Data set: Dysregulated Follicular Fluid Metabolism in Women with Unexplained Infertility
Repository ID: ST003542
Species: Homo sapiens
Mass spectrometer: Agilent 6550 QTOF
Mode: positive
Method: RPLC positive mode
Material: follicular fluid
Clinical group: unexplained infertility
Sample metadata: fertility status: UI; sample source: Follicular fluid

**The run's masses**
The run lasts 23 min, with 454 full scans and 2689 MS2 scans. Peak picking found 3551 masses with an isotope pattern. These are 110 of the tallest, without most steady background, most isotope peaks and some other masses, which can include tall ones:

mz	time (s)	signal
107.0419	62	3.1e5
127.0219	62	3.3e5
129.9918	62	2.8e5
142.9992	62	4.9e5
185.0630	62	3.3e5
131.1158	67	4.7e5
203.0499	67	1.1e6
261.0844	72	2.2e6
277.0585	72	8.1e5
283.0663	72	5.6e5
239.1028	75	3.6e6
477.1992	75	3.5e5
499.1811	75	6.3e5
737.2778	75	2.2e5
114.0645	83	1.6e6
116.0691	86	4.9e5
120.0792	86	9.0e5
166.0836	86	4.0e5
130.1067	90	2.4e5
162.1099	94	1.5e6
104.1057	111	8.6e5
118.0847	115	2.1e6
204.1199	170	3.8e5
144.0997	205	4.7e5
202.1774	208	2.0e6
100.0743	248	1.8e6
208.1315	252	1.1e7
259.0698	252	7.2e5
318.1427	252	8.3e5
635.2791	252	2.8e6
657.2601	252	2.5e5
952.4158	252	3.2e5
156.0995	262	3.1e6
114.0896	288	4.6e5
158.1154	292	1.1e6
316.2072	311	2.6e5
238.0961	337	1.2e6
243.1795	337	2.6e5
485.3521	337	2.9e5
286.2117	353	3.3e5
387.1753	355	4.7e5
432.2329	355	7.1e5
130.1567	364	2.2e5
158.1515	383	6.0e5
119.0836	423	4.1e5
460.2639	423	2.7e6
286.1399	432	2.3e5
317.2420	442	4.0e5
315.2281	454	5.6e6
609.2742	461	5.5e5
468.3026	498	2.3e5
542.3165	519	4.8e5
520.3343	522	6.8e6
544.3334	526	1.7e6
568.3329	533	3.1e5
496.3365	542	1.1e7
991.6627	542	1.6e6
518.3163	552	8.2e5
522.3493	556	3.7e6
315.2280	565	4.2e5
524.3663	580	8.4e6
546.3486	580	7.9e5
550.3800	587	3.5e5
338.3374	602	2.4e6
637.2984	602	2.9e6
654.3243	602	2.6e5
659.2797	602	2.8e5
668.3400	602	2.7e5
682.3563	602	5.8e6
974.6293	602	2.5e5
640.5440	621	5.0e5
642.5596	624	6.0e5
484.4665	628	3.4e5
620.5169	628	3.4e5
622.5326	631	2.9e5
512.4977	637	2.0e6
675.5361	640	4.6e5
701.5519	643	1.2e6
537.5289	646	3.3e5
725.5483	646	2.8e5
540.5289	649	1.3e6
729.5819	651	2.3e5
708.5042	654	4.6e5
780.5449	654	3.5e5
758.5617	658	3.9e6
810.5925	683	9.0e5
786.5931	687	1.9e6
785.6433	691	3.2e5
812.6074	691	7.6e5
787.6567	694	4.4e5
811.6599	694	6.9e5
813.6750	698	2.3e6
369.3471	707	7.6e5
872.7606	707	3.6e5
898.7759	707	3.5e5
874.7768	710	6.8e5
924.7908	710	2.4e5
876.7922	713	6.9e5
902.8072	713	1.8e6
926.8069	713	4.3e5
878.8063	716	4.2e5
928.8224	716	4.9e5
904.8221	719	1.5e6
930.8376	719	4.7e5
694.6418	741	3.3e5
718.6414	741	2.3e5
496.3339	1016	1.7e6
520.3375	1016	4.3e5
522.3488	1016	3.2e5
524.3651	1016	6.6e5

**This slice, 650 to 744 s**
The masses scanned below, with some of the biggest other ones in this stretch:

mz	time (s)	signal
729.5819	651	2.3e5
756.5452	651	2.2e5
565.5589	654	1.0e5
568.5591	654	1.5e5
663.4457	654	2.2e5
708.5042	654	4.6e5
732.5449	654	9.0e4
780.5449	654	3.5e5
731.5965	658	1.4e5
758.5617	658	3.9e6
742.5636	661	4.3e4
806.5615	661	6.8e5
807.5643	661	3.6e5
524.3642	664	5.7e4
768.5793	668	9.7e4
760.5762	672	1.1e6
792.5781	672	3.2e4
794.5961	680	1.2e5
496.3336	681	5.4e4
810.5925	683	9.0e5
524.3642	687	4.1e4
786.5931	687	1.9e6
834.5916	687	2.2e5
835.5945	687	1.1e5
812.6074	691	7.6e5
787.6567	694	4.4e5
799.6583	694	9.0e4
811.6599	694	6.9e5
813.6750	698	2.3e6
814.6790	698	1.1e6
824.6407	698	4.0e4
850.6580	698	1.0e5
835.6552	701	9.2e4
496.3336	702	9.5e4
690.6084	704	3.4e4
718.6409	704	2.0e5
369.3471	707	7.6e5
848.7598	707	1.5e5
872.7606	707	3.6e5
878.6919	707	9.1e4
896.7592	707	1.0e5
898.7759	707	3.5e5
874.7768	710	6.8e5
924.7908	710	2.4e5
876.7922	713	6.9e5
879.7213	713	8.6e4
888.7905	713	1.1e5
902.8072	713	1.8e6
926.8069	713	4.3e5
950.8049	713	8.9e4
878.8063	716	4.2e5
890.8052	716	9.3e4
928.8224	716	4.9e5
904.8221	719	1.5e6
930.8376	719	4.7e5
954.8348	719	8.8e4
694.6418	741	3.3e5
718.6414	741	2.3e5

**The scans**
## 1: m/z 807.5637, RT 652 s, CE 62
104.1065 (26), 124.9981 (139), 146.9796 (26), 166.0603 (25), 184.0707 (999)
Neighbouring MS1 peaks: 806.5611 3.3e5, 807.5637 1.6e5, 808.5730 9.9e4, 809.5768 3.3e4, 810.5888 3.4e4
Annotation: Probably PC 38:6, C46H80NO8P, as [M+H]+. The selected precursor is its M+1 isotope peak. Estimated probability 0.81.

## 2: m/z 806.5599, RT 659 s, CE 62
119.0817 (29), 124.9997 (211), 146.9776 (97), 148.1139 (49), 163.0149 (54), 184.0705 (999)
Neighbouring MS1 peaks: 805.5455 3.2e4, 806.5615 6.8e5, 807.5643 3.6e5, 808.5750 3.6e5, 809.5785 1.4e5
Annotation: Ion formula C46H81NO8P+; adduct and structure open. Estimated probability 1.00. Class: Glycerophospholipids.
Peak assignments: 163.0149: C5H8O4P+ | 124.9997: C2H6O4P+

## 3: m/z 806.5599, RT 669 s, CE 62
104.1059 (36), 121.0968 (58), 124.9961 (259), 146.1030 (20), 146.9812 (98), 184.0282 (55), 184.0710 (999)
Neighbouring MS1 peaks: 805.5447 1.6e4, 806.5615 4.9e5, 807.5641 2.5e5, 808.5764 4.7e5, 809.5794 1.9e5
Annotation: Ion C46H81NO8P+, likely [M+H]+ of C46H80NO8P; structure open. Estimated probability 0.92.
Peak assignments: 184.0710: C5H15NO4P+

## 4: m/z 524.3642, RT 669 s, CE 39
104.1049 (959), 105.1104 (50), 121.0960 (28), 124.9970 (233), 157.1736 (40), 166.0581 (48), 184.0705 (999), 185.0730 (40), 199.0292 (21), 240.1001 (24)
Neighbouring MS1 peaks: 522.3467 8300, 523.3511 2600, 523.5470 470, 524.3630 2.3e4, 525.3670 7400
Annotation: Lipid: LPC 18:0 (C26H54NO7P, [M+H]+).

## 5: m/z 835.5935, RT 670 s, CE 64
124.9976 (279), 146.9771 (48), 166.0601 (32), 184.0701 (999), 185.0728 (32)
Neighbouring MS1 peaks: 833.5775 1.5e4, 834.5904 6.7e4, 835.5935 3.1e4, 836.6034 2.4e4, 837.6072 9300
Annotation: Tentative composition C48H85NO8P+. The selected precursor is its M+1 isotope peak.

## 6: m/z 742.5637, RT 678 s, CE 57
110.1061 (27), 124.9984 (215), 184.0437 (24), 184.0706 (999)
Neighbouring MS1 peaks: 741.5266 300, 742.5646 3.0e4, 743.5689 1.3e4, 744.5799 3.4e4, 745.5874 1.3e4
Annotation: Ion formula C42H81NO7P+; adduct and structure open. Estimated probability 0.99. Class: Glycerophospholipids.
Peak assignments: 124.9984: C2H6O4P+

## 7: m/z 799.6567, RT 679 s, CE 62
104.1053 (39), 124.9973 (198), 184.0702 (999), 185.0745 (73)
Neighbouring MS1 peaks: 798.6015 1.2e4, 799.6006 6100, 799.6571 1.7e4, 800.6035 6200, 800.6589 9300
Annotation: Ion formula C46H92N2O6P+; adduct and structure open.

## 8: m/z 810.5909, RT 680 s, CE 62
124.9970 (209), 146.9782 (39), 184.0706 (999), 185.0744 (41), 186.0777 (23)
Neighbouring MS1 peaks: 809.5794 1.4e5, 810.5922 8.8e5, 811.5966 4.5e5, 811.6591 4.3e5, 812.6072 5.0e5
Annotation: Ion formula C46H85NO8P+; adduct and structure open. Estimated probability 1.00. Class: Glycerophospholipids.

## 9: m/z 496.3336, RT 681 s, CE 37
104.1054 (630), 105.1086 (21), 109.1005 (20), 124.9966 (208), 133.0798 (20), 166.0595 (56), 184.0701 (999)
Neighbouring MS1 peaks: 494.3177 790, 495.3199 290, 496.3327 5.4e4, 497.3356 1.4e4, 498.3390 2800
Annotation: Fragments are those of a lysophosphatidylcholine. Mass fits LPC 16:0, C24H50NO7P, as [M+H]+. The spectrum gives chain length, not branching or attachment site.
Peak assignments: 104.1054: C5H14NO+

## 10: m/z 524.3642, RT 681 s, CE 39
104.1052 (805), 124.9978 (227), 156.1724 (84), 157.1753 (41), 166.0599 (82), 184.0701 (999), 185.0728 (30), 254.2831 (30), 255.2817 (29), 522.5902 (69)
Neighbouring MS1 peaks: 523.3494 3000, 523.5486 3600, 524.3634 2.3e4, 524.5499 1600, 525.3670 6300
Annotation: [M+H]+ of LPC 18:0, C26H54NO7P (rule-based lipid annotation). The spectrum gives chain length, not branching or attachment site.
Peak assignments: 156.1724: C10H22N+ | 124.9978: C2H6O4P+ | 104.1052: C5H14NO+

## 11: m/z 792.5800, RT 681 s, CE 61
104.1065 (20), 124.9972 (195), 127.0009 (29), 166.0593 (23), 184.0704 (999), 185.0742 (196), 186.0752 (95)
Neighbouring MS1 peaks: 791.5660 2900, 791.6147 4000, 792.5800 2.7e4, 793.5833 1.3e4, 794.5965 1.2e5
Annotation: Ion formula C46H83NO7P+; adduct and structure open. Estimated probability 1.00. Class: Glycerophospholipids.

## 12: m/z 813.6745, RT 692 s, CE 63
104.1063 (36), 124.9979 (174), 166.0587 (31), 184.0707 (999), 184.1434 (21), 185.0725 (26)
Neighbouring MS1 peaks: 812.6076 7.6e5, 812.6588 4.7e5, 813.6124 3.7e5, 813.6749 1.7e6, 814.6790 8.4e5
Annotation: Level 3: SM 42:2;O2 | C47H93N2O6P | [M+H]+. Only the total of carbons and double bonds is known.
Peak assignments: 184.0707: C5H15NO4P+

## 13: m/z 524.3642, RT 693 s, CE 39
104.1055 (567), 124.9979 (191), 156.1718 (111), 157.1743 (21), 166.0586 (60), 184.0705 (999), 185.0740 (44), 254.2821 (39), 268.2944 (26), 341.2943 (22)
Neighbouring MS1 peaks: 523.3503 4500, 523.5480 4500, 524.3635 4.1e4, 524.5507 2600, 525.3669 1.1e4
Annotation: Lipid: LPC 18:0 (C26H54NO7P, [M+H]+).
Peak assignments: 124.9979: C2H6O4P+ | 104.1055: C5H14NO+

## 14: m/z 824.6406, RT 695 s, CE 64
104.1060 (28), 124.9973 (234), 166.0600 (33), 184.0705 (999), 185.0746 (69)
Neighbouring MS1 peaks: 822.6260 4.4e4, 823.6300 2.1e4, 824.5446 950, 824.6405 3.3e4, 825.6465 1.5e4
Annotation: Ion formula C48H91NO7P+; adduct and structure open. Estimated probability 0.93. Class: Glycerophospholipids.

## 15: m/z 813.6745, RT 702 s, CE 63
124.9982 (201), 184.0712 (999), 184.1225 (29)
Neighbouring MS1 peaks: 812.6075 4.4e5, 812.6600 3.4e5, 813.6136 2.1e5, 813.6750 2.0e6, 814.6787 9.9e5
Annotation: Fragments are those of a sphingomyelin. Mass fits SM 42:2;O2, C47H93N2O6P, as [M+H]+. Sum composition; the individual chains are not resolved.
Peak assignments: 184.0712: C5H15NO4P+ | 124.9982: C2H6O4P+

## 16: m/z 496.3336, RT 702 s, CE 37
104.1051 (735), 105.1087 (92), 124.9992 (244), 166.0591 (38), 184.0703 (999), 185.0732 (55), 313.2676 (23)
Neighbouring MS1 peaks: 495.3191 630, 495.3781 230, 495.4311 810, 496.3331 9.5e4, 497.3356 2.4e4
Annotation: lysophosphatidylcholine; LPC 16:0; C24H50NO7P; [M+H]+.
Peak assignments: 124.9992: C2H6O4P+ | 104.1051: C5H14NO+

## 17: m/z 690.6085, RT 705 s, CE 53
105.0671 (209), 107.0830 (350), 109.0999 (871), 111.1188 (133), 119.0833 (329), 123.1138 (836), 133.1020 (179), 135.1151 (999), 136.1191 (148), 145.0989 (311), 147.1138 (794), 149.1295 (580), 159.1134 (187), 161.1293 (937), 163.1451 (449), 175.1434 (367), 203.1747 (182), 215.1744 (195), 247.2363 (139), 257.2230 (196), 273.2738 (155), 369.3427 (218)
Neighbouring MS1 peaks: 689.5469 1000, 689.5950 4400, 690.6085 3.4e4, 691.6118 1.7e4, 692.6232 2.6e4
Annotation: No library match. No formula scored well. Low-mass fragments fit 135.1151 C10H15+, 109.0999 C8H13+.

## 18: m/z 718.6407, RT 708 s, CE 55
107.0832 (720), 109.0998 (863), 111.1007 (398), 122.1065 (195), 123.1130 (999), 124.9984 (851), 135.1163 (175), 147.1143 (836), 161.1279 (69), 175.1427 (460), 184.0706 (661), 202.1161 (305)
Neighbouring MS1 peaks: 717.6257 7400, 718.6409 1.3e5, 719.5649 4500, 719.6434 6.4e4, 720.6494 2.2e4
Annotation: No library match. No formula scored well. Low-mass fragments fit 135.1163 C10H15+, 109.0998 C8H13+.

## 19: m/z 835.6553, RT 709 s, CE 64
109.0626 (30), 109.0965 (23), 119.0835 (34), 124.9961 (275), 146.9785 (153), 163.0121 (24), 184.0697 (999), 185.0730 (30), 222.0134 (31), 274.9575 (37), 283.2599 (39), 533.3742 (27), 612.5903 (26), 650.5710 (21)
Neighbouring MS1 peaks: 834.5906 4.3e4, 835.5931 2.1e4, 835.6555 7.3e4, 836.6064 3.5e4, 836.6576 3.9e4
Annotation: This mass peaks at the same time as that of scan 12, and together they fit one molecule, C47H93N2O6P, as [M+H]+ there and [M+Na]+ here. That would make the ion C47H93N2NaO6P+.

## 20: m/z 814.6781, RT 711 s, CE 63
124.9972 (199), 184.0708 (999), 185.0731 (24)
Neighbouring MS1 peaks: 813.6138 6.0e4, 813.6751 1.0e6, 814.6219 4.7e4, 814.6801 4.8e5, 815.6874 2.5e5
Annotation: Probably SM 42:2;O2, C47H93N2O6P, as [M+H]+. The selected precursor is its M+1 isotope peak. Estimated probability 0.86.

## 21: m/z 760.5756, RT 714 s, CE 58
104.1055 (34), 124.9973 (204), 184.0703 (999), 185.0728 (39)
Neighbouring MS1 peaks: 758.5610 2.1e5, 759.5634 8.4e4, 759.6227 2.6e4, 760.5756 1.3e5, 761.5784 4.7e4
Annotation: Level 3: PC 34:1 | C42H82NO8P | [M+H]+. Sum composition; the individual chains are not resolved.

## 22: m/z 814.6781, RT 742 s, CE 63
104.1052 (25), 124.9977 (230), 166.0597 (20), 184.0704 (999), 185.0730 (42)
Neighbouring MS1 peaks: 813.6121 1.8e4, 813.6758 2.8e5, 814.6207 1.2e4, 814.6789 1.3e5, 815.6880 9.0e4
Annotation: Tentative composition C47H94N2O6P+. The selected precursor is its M+1 isotope peak.

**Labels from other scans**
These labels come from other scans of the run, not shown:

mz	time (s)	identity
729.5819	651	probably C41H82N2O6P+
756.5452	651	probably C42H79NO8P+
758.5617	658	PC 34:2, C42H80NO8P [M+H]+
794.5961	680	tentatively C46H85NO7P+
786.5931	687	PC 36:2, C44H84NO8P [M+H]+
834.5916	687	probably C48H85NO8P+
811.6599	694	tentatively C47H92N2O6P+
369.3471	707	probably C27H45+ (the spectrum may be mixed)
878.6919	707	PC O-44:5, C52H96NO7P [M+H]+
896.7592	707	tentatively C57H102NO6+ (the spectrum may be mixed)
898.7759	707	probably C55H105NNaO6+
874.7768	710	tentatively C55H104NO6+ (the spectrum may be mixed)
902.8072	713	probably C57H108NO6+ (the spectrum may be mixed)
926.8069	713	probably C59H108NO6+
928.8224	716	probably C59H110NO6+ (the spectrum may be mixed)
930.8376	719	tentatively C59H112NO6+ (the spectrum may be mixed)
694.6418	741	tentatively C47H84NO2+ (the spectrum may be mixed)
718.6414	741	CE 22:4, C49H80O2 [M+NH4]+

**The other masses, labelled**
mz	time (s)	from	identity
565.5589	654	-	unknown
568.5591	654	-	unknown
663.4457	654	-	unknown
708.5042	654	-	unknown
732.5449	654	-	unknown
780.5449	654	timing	probably [M+Na]+ of the molecule that gives 758.5617 (PC 34:2)
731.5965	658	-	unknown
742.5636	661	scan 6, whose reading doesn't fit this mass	unknown
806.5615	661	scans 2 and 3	probably C46H80NO8P [M+H]+
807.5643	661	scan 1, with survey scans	probably an isotope peak of 806.5615
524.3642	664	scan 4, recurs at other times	LPC 18:0, C26H54NO7P [M+H]+ (perhaps background, or a peak's tail)
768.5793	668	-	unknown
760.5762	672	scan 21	PC 34:1, C42H82NO8P [M+H]+
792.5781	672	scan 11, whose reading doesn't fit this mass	unknown
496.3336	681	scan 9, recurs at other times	LPC 16:0, C24H50NO7P [M+H]+ (perhaps background, or a peak's tail)
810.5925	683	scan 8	C46H85NO8P+
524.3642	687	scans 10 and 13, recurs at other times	LPC 18:0, C26H54NO7P [M+H]+ (perhaps background, or a peak's tail)
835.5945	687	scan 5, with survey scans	probably an isotope peak of 834.5916
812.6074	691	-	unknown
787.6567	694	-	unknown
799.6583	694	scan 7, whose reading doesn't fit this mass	unknown
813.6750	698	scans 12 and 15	SM 42:2;O2, C47H93N2O6P [M+H]+
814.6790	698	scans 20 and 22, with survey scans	probably an isotope peak of 813.6750
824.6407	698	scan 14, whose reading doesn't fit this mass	unknown
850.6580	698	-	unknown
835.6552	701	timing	probably [M+Na]+ of the molecule that gives 813.6750 (SM 42:2;O2)
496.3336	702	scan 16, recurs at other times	LPC 16:0, C24H50NO7P [M+H]+ (perhaps background, or a peak's tail)
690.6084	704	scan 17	unknown
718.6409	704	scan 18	unknown
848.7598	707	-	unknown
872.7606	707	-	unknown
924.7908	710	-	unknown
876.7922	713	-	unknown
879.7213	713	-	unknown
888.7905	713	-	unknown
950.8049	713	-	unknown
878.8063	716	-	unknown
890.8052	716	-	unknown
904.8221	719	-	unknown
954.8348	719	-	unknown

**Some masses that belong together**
- At 658 s, 2 masses probably come from one molecule, PC 34:2 (C42H80NO8P): 758.5617 [M+H]+ and 780.5449 [M+Na]+.
- At 698 s, 2 masses probably come from one molecule, SM 42:2;O2 (C47H93N2O6P): 813.6750 [M+H]+ and 835.6552 [M+Na]+.